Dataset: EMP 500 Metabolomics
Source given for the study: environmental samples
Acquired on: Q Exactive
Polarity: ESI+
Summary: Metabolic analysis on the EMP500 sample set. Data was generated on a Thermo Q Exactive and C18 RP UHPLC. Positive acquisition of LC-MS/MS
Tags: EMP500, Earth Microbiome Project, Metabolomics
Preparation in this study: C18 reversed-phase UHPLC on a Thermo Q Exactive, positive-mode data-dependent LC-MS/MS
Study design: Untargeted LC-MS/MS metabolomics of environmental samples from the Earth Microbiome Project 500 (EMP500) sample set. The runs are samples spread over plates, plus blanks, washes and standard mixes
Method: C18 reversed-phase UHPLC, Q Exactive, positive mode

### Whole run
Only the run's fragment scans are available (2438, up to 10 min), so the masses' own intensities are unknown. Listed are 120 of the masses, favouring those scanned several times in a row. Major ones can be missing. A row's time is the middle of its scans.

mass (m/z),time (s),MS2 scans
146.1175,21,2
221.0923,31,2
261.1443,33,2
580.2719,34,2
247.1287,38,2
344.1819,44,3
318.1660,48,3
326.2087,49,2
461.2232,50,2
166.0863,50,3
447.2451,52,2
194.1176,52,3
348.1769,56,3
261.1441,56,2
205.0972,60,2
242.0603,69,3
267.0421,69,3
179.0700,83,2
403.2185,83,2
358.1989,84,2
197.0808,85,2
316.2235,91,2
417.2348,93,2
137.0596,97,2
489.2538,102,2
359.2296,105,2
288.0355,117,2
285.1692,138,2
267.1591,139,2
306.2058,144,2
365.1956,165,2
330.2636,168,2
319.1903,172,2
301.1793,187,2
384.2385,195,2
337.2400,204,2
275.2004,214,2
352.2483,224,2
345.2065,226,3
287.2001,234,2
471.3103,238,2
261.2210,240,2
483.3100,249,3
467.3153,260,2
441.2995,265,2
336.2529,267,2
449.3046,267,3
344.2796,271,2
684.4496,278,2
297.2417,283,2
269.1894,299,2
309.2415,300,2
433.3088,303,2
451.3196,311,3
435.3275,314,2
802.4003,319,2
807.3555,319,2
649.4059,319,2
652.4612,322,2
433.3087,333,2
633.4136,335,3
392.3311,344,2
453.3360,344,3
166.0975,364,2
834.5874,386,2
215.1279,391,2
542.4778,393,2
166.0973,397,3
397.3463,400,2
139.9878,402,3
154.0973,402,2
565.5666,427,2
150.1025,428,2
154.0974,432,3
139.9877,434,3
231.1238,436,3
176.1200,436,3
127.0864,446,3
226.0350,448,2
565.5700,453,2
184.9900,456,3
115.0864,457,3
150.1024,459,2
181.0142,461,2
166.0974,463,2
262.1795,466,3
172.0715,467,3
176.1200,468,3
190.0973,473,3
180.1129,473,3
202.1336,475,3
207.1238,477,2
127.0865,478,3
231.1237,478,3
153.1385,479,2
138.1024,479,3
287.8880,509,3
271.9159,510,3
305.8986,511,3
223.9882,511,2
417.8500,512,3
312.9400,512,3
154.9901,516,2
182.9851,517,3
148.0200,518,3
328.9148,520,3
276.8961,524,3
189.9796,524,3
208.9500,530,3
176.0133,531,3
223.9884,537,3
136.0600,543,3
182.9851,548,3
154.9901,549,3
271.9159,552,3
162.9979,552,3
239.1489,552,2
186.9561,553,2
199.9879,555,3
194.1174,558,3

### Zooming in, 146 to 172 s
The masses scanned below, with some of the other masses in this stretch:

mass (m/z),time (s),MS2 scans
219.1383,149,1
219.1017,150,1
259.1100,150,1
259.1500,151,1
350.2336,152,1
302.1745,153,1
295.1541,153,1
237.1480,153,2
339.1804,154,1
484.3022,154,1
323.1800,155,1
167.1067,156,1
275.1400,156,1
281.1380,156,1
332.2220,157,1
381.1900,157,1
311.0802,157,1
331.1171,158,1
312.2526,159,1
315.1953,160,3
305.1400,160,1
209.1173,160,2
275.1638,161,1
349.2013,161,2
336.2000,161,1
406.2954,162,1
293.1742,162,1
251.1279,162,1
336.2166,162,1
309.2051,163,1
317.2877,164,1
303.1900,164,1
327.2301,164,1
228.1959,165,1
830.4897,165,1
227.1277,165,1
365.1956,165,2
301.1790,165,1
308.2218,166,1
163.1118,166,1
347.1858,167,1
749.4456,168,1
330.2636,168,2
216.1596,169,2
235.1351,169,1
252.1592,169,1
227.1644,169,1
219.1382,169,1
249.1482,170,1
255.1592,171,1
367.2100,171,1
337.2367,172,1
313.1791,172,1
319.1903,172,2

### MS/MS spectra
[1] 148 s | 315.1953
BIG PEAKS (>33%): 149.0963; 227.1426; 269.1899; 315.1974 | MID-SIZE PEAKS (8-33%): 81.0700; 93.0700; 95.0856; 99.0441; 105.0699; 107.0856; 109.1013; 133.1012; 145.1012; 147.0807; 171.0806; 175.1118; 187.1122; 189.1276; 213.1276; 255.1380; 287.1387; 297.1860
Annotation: Composition C20H27O3+; not identified further.
Fragment ions: 81.0700 C6H9+; 93.0700 C7H9+; 95.0856 C7H11+; 99.0441 C5H7O2+; 105.0699 C8H9+; 107.0856 C8H11+; 109.1013 C8H13+; 147.0807 C10H11O+; 149.0963 C10H13O+; 171.0806 C12H11O+; 175.1118 C12H15O+; 187.1122 C13H15O+; 189.1276 C13H17O+; 213.1276 C15H17O+; 227.1426 C16H19O+; 255.1380 C17H19O2+; 269.1899 C19H25O+; 297.1860 C20H25O2+; 315.1974 C20H27O3+ precursor

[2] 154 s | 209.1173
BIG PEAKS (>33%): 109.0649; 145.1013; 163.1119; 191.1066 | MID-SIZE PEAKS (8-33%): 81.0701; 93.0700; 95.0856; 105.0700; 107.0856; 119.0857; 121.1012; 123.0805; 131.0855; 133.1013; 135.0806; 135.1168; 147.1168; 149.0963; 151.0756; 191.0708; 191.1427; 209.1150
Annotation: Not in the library, but it fragments like a known compound (CC(C(=O)O)=C1CCC2(C)CCC(=O)C(C)C2C1=O) offset by -56.0262 = -C3H4O. Likely C12H16O3, observed as [M+H]+. Treat the relationship as a lead only.
Fragment ions: 81.0701 C6H9+; 93.0700 C7H9+; 95.0856 C7H11+; 105.0700 C8H9+; 107.0856 C8H11+; 109.0649 C7H9O+; 119.0857 C9H11+; 123.0805 C8H11O+; 131.0855 C10H11+; 135.0806 C9H11O+; 149.0963 C10H13O+; 151.0756 C9H11O2+; 163.1119 C11H15O+; 191.1066 C12H15O2+; 209.1150 C12H17O3+ precursor

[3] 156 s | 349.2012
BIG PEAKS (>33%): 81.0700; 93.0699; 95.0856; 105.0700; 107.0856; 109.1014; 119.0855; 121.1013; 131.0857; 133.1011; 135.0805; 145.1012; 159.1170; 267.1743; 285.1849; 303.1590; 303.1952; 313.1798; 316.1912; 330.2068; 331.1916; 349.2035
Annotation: Composition C20H29O5+; not identified further.
Fragment ions: 81.0700 C6H9+; 93.0699 C7H9+; 95.0856 C7H11+; 105.0700 C8H9+; 107.0856 C8H11+; 109.1014 C8H13+; 119.0855 C9H11+; 131.0857 C10H11+; 135.0805 C9H11O+; 267.1743 C19H23O+; 285.1849 C19H25O2+; 303.1590 C18H23O4+; 303.1952 C19H27O3+; 313.1798 C20H25O3+; 331.1916 C20H27O4+; 349.2035 C20H29O5+ precursor

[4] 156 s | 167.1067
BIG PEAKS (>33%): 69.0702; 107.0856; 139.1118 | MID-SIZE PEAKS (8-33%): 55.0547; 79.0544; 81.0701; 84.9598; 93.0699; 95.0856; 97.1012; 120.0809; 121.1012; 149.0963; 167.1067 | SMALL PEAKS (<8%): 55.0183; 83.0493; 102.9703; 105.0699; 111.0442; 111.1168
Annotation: Composition C10H15O2+; not identified further.
Fragment ions: 55.0183 C3H3O+; 55.0547 C4H7+; 69.0702 C5H9+; 79.0544 C6H7+; 81.0701 C6H9+; 83.0493 C5H7O+; 93.0699 C7H9+; 95.0856 C7H11+; 97.1012 C7H13+; 105.0699 C8H9+; 107.0856 C8H11+; 111.0442 C6H7O2+; 111.1168 C8H15+; 139.1118 C9H15O+; 149.0963 C10H13O+; 167.1067 C10H15O2+ precursor

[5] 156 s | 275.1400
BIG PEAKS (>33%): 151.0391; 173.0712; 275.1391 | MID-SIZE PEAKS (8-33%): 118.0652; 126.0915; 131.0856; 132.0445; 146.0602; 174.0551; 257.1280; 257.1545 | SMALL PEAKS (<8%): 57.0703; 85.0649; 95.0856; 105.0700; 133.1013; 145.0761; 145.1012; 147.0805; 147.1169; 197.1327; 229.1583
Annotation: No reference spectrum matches. Ranked ion formulas (unconfirmed): C15H19N2O3+, score 0.60. The first would be C15H18N2O3 as [M+H]+. If C15H19N2O3+: fragments: 257.1280 C15H17N2O2+, 174.0551 C10H8NO2+, 173.0712 C10H9N2O+, 151.0391 C8H7O3+, 147.0805 C10H11O+, 146.0602 C9H8NO+, 145.0761 C9H9N2+, 132.0445 C8H6NO+, 131.0856 C10H11+, 126.0915 C7H12NO+, 118.0652 C8H8N+, 105.0700 C8H9+, 95.0856 C7H11+, 85.0649 C5H9O+, 57.0703 C4H9+.

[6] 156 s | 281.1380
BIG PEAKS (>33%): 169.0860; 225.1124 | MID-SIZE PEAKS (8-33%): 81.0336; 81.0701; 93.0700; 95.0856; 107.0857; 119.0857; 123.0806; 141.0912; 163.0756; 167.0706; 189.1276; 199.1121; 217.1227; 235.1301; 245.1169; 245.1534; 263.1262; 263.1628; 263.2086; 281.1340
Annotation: C15H21O5+; most likely C15H20O5 as [M+H]+. No structure assigned.
Ranked candidates for C15H20O5 [M+H]+: 0.41 Phaseic acid, CC(C=CC1(O)C2(C)COC1(C)CC(=O)C2)=CC(=O)O; 0.08 CC12CCC(C(=CC(CC(=O)O)C(=O)O)C1=O)C2(C)C; 0.03 CC(C=CC12OCC1(O)CC(=O)CC2(C)C)=CC(=O)O; 0.48 none of these
Fragment ions: 81.0336 C5H5O+; 81.0701 C6H9+; 93.0700 C7H9+; 95.0856 C7H11+; 107.0857 C8H11+; 119.0857 C9H11+; 123.0806 C8H11O+; 141.0912 C8H13O2+; 163.0756 C10H11O2+; 167.0706 C9H11O3+; 169.0860 C9H13O3+; 189.1276 C13H17O+; 199.1121 C14H15O+; 217.1227 C14H17O2+; 225.1124 C12H17O4+; 245.1169 C15H17O3+

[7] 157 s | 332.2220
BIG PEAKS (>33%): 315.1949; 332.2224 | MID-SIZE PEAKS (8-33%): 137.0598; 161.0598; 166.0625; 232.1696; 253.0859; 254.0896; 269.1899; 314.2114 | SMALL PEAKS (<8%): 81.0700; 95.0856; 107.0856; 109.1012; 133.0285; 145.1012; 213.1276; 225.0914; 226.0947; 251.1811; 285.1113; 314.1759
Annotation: Composition C20H30NO3+; not identified further.
Fragment ions: 81.0700 C6H9+; 95.0856 C7H11+; 107.0856 C8H11+; 109.1012 C8H13+; 133.0285 C8H5O2+; 137.0598 C8H9O2+; 161.0598 C10H9O2+; 166.0625 C9H10O3+•; 213.1276 C15H17O+; 232.1696 C15H22NO+; 269.1899 C19H25O+; 314.2114 C20H28NO2+; 315.1949 C20H27O3+; 332.2224 C20H30NO3+ precursor

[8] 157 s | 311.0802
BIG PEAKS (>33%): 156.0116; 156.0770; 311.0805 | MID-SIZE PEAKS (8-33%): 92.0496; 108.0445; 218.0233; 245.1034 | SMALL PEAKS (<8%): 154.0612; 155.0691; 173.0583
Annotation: Sulfadimethoxine, C12H14N4O4S, [M+H]+, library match (level 2). SMILES COc1cc(NS(=O)(=O)c2ccc(N)cc2)nc(OC)n1 Ambiguous: Sulfadoxine (COc1ncnc(NS(=O)(=O)c2ccc(N)cc2)c1OC) fits too.
Fragment ions: 92.0496 C6H6N+; 108.0445 C6H6NO+; 154.0612 C6H8N3O2+; 156.0116 C6H6NO2S+; 156.0770 C6H10N3O2+; 218.0233 C6H8N3O4S+; 245.1034 C12H13N4O2+; 311.0805 C12H15N4O4S+ precursor

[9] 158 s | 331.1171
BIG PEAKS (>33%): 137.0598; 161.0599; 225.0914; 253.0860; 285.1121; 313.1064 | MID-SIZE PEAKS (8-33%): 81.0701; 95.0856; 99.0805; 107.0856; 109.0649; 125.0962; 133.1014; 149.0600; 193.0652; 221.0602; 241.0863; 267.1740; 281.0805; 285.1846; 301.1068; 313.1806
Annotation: C18H19O6+; most likely C18H18O6 as [M+H]+. No structure assigned.
Ranked candidates for C18H18O6 [M+H]+: 0.17 Ficusal, COc1cc(C2Oc3c(OC)cc(C=O)cc3C2CO)ccc1O; 0.05 COc1cc(O)cc(C2Oc3c(OC)cc(C=O)cc3C2CO)c1; 0.05 3,4-bis(4-hydroxy-3-methoxyphenyl)oxolan-2-one, COc1cc(C2COC(=O)C2c2ccc(O)c(OC)c2)ccc1O; 0.73 none of these
Fragment ions: 81.0701 C6H9+; 95.0856 C7H11+; 99.0805 C6H11O+; 107.0856 C8H11+; 109.0649 C7H9O+; 125.0962 C8H13O+; 137.0598 C8H9O2+; 149.0600 C9H9O2+; 161.0599 C10H9O2+; 193.0652 C14H9O+; 221.0602 C15H9O2+; 225.0914 C15H13O2+; 241.0863 C15H13O3+; 253.0860 C16H13O3+; 281.0805 C17H13O4+; 285.1121 C17H17O4+; 301.1068 C17H17O5+; 313.1064 C18H17O5+

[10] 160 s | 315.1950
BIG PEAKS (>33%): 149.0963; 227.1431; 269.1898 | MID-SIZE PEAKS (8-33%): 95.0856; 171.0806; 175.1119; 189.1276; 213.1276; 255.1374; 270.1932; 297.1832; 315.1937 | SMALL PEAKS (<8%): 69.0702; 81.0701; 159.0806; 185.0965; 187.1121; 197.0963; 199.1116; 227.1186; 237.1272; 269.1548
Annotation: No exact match. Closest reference: 9-hydroxy-1,4a-dimethyl-7-propan-2-yl-2,3,4,9,10,10a-hexahydrophenanthrene-1-carboxylic acid, CC(C)c1ccc2c(c1)C(O)CC1C(C)(C(=O)O)CCCC21C ([M+H-H2O]+ 299.2006), shifted by +15.9949 (+O). Ion formula C20H27O3+. The scaffold is a hypothesis.
Fragment ions: 95.0856 C7H11+; 149.0963 C10H13O+; 159.0806 C11H11O+; 171.0806 C12H11O+; 175.1119 C12H15O+; 185.0965 C13H13O+; 187.1121 C13H15O+; 189.1276 C13H17O+; 197.0963 C14H13O+; 199.1116 C14H15O+; 213.1276 C15H17O+; 227.1431 C16H19O+; 237.1272 C17H17O+; 255.1374 C17H19O2+; 269.1898 C19H25O+; 315.1937 C20H27O3+ precursor

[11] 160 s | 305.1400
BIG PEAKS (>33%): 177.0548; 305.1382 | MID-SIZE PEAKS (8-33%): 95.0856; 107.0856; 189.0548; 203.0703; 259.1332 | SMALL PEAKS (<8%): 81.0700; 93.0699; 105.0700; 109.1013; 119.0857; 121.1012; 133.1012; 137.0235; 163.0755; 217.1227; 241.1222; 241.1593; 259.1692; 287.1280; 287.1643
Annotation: C17H21O5+; most likely C17H20O5 as [M+H]+. No structure assigned.
Ranked candidates for C17H20O5 [M+H]+: 0.07 CC1(C(=O)O)CCCC2(C)c3ccc(O)c(O)c3C(=O)CC12 (in silico); 0.05 CC1(C(=O)O)CCCC2(C)c3cc(O)c(O)cc3C(=O)CC12 (in silico); 0.88 none of these
Fragment ions: 81.0700 C6H9+; 93.0699 C7H9+; 95.0856 C7H11+; 105.0700 C8H9+; 107.0856 C8H11+; 109.1013 C8H13+; 119.0857 C9H11+; 137.0235 C7H5O3+; 163.0755 C10H11O2+; 177.0548 C10H9O3+; 189.0548 C11H9O3+; 203.0703 C12H11O3+; 217.1227 C14H17O2+; 241.1222 C16H17O2+; 259.1332 C16H19O3+; 287.1280 C17H19O4+; 305.1382 C17H21O5+ precursor

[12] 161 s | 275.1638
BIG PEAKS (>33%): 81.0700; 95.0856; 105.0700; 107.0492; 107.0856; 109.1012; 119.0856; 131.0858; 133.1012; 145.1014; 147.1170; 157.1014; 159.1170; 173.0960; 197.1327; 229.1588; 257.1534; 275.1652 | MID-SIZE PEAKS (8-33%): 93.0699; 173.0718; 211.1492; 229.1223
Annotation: Composition C17H23O3+; not identified further.
Fragment ions: 81.0700 C6H9+; 93.0699 C7H9+; 95.0856 C7H11+; 105.0700 C8H9+; 107.0492 C7H7O+; 107.0856 C8H11+; 109.1012 C8H13+; 119.0856 C9H11+; 131.0858 C10H11+; 157.1014 C12H13+; 173.0960 C12H13O+; 197.1327 C15H17+; 211.1492 C16H19+; 229.1223 C15H17O2+; 229.1588 C16H21O+; 257.1534 C17H21O2+; 275.1652 C17H23O3+ precursor

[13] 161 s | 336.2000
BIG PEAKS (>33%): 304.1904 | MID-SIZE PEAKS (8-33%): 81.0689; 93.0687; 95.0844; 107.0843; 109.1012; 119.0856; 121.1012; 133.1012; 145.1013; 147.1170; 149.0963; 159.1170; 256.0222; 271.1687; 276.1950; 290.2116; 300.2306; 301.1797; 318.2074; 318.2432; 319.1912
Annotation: Tentative composition C15H30NO7+. This scan alone may not settle the call.

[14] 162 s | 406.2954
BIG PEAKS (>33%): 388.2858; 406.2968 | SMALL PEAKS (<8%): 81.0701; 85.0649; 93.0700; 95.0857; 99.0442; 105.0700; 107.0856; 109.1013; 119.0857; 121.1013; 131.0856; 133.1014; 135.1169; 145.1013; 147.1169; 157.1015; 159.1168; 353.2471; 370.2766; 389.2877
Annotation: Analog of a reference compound (COC(=O)CCC(C)C1CCC2C3CC(=O)C4CC(O)CCC4(C)C3CCC12C); mass difference +0.9952, +N -CH. Likely C24H39NO4, observed as [M+H]+. The formula is firmer than the structure.
Fragment ions: 81.0701 C6H9+; 93.0700 C7H9+; 95.0857 C7H11+; 105.0700 C8H9+; 107.0856 C8H11+; 109.1013 C8H13+; 119.0857 C9H11+; 131.0856 C10H11+; 157.1015 C12H13+; 388.2858 C24H38NO3+; 406.2968 C24H40NO4+ precursor

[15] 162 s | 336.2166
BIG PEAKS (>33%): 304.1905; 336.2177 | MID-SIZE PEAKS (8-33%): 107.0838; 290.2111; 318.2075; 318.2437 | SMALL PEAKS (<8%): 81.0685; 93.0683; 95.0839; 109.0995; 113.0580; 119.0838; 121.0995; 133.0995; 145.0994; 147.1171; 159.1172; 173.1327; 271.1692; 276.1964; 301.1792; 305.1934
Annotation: Composition C19H30NO4+; not identified further.
Fragment ions: 173.1327 C13H17+; 271.1692 C18H23O2+; 276.1964 C17H26NO2+; 290.2111 C18H28NO2+; 301.1792 C19H25O3+; 304.1905 C18H26NO3+; 318.2075 C19H28NO3+; 336.2177 C19H30NO4+ precursor

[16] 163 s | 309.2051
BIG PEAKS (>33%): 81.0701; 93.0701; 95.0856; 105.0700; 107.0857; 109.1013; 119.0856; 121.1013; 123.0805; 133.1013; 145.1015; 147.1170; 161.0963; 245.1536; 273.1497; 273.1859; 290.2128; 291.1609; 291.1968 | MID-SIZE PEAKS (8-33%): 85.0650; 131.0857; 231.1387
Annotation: C18H29O4+; most likely C18H28O4 as [M+H]+. No structure assigned.
Fragment ions: 81.0701 C6H9+; 85.0650 C5H9O+; 93.0701 C7H9+; 95.0856 C7H11+; 105.0700 C8H9+; 107.0857 C8H11+; 109.1013 C8H13+; 119.0856 C9H11+; 123.0805 C8H11O+; 131.0857 C10H11+; 161.0963 C11H13O+; 231.1387 C15H19O2+; 245.1536 C16H21O2+; 273.1859 C18H25O2+; 291.1968 C18H27O3+

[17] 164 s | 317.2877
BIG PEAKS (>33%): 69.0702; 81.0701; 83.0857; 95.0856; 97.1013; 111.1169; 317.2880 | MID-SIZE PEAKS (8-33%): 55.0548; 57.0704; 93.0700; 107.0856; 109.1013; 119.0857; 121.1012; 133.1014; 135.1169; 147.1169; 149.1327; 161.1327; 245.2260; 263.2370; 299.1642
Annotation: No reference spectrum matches. Formula: undetermined. Small ions: 111.1169 C8H15+, 109.1013 C8H13+, 107.0856 C8H11+, 97.1013 C7H13+, 95.0856 C7H11+, 93.0700 C7H9+, 83.0857 C6H11+, 81.0701 C6H9+, 69.0702 C5H9+, 57.0704 C4H9+, 55.0548 C4H7+.

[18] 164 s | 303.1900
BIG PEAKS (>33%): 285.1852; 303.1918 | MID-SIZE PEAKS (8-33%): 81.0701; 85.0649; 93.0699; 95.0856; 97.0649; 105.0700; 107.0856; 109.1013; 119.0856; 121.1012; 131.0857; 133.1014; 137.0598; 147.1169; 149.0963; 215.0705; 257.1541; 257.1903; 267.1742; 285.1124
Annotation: Tentative composition C14H27N2O5+. Another ion of the same compound would help confirm this.
Fragment ions: 81.0701 C6H9+; 85.0649 C5H9O+; 93.0699 C7H9+; 95.0856 C7H11+; 97.0649 C6H9O+; 105.0700 C8H9+; 107.0856 C8H11+; 109.1013 C8H13+; 119.0856 C9H11+; 131.0857 C10H11+; 137.0598 C8H9O2+; 149.0963 C10H13O+; 303.1918 C14H27N2O5+ precursor

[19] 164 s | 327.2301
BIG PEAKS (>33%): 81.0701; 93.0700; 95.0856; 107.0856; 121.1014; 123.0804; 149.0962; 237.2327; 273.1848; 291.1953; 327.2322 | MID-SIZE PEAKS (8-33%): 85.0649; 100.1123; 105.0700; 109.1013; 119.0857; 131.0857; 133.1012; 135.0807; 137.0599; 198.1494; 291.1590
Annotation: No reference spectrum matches. Formula: undetermined. Small ions: 149.0962 C10H13O+, 135.0807 C9H11O+, 131.0857 C10H11+, 119.0857 C9H11+, 109.1013 C8H13+, 107.0856 C8H11+, 105.0700 C8H9+, 100.1123 C6H14N+, 95.0856 C7H11+, 93.0700 C7H9+, 85.0649 C5H9O+, 81.0701 C6H9+.

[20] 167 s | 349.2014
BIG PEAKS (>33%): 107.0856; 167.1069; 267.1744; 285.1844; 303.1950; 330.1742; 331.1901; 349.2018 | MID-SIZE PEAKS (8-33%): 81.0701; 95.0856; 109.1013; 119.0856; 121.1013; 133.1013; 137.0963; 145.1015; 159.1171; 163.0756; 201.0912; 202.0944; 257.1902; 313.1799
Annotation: Composition C20H29O5+; not identified further.
Fragment ions: 81.0701 C6H9+; 95.0856 C7H11+; 107.0856 C8H11+; 109.1013 C8H13+; 119.0856 C9H11+; 137.0963 C9H13O+; 163.0756 C10H11O2+; 167.1069 C10H15O2+; 201.0912 C13H13O2+; 257.1902 C18H25O+; 267.1744 C19H23O+; 285.1844 C19H25O2+; 303.1950 C19H27O3+; 313.1799 C20H25O3+; 331.1901 C20H27O4+; 349.2018 C20H29O5+ precursor

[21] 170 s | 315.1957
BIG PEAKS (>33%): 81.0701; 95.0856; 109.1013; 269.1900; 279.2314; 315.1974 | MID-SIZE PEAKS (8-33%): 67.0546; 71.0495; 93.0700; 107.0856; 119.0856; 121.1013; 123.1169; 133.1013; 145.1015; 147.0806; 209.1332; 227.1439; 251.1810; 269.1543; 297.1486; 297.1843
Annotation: Composition C20H27O3+; not identified further.
Fragment ions: 67.0546 C5H7+; 71.0495 C4H7O+; 81.0701 C6H9+; 93.0700 C7H9+; 95.0856 C7H11+; 107.0856 C8H11+; 109.1013 C8H13+; 119.0856 C9H11+; 123.1169 C9H15+; 147.0806 C10H11O+; 209.1332 C16H17+; 227.1439 C16H19O+; 251.1810 C19H23+; 269.1543 C18H21O2+; 269.1900 C19H25O+; 297.1843 C20H25O2+; 315.1974 C20H27O3+ precursor

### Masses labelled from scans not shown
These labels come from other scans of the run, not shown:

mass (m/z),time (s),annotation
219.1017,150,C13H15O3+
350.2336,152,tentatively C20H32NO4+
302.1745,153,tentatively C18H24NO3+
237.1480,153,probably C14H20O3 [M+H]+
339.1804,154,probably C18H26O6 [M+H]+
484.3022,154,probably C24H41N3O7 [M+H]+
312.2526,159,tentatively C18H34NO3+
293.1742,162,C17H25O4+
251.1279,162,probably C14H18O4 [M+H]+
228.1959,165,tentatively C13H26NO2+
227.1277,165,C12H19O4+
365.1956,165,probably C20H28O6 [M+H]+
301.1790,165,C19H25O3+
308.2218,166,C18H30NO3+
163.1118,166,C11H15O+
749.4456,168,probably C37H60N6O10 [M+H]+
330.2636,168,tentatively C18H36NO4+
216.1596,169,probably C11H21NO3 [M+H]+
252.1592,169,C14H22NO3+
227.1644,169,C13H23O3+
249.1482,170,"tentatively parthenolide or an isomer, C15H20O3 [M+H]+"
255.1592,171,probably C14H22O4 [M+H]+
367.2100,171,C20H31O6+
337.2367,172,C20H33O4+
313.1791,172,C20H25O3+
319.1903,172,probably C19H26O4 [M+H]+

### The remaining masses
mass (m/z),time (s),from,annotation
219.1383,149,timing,probably [M+H-H2O]+ of the molecule that gives 237.1480 (C14H20O3)
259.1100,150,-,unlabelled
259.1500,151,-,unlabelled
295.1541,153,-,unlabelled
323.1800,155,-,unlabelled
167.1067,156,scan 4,C10H15O2+
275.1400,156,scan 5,unlabelled
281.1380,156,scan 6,probably C15H20O5 [M+H]+
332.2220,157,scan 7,C20H30NO3+
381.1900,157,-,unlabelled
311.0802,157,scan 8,"putatively Sulfadimethoxine or an isomer, C12H14N4O4S [M+H]+, often an added standard"
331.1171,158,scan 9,probably C18H18O6 [M+H]+
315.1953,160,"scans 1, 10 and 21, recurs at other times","C20H27O3+ (perhaps background, or a peak's tail)"
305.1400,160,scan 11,probably C17H20O5 [M+H]+
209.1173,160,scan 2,probably C12H16O3 [M+H]+
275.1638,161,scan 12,C17H23O3+
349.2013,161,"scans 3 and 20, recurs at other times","C20H29O5+ (perhaps background, or a peak's tail)"
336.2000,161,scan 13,tentatively C15H30NO7+
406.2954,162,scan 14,probably C24H39NO4 [M+H]+
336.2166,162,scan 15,C19H30NO4+
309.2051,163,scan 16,probably C18H28O4 [M+H]+
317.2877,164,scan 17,unlabelled
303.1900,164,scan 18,tentatively C14H27N2O5+
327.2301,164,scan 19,unlabelled
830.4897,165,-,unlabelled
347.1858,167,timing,probably [M+H-H2O]+ of the molecule that gives 365.1956 (C20H28O6)
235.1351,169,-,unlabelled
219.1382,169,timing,probably [M+H-2H2O]+ of the molecule that gives 255.1592 (C14H22O4)

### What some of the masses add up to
- At 153 s, 2 masses probably come from one molecule, C14H20O3: 237.1480 [M+H]+ and 219.1383 [M+H-H2O]+.
- At 165 s, 2 masses probably come from one molecule, C20H28O6: 365.1956 [M+H]+ and 347.1858 [M+H-H2O]+.
- At 171 s, 2 masses probably come from one molecule, C14H22O4: 255.1592 [M+H]+ and 219.1382 [M+H-2H2O]+.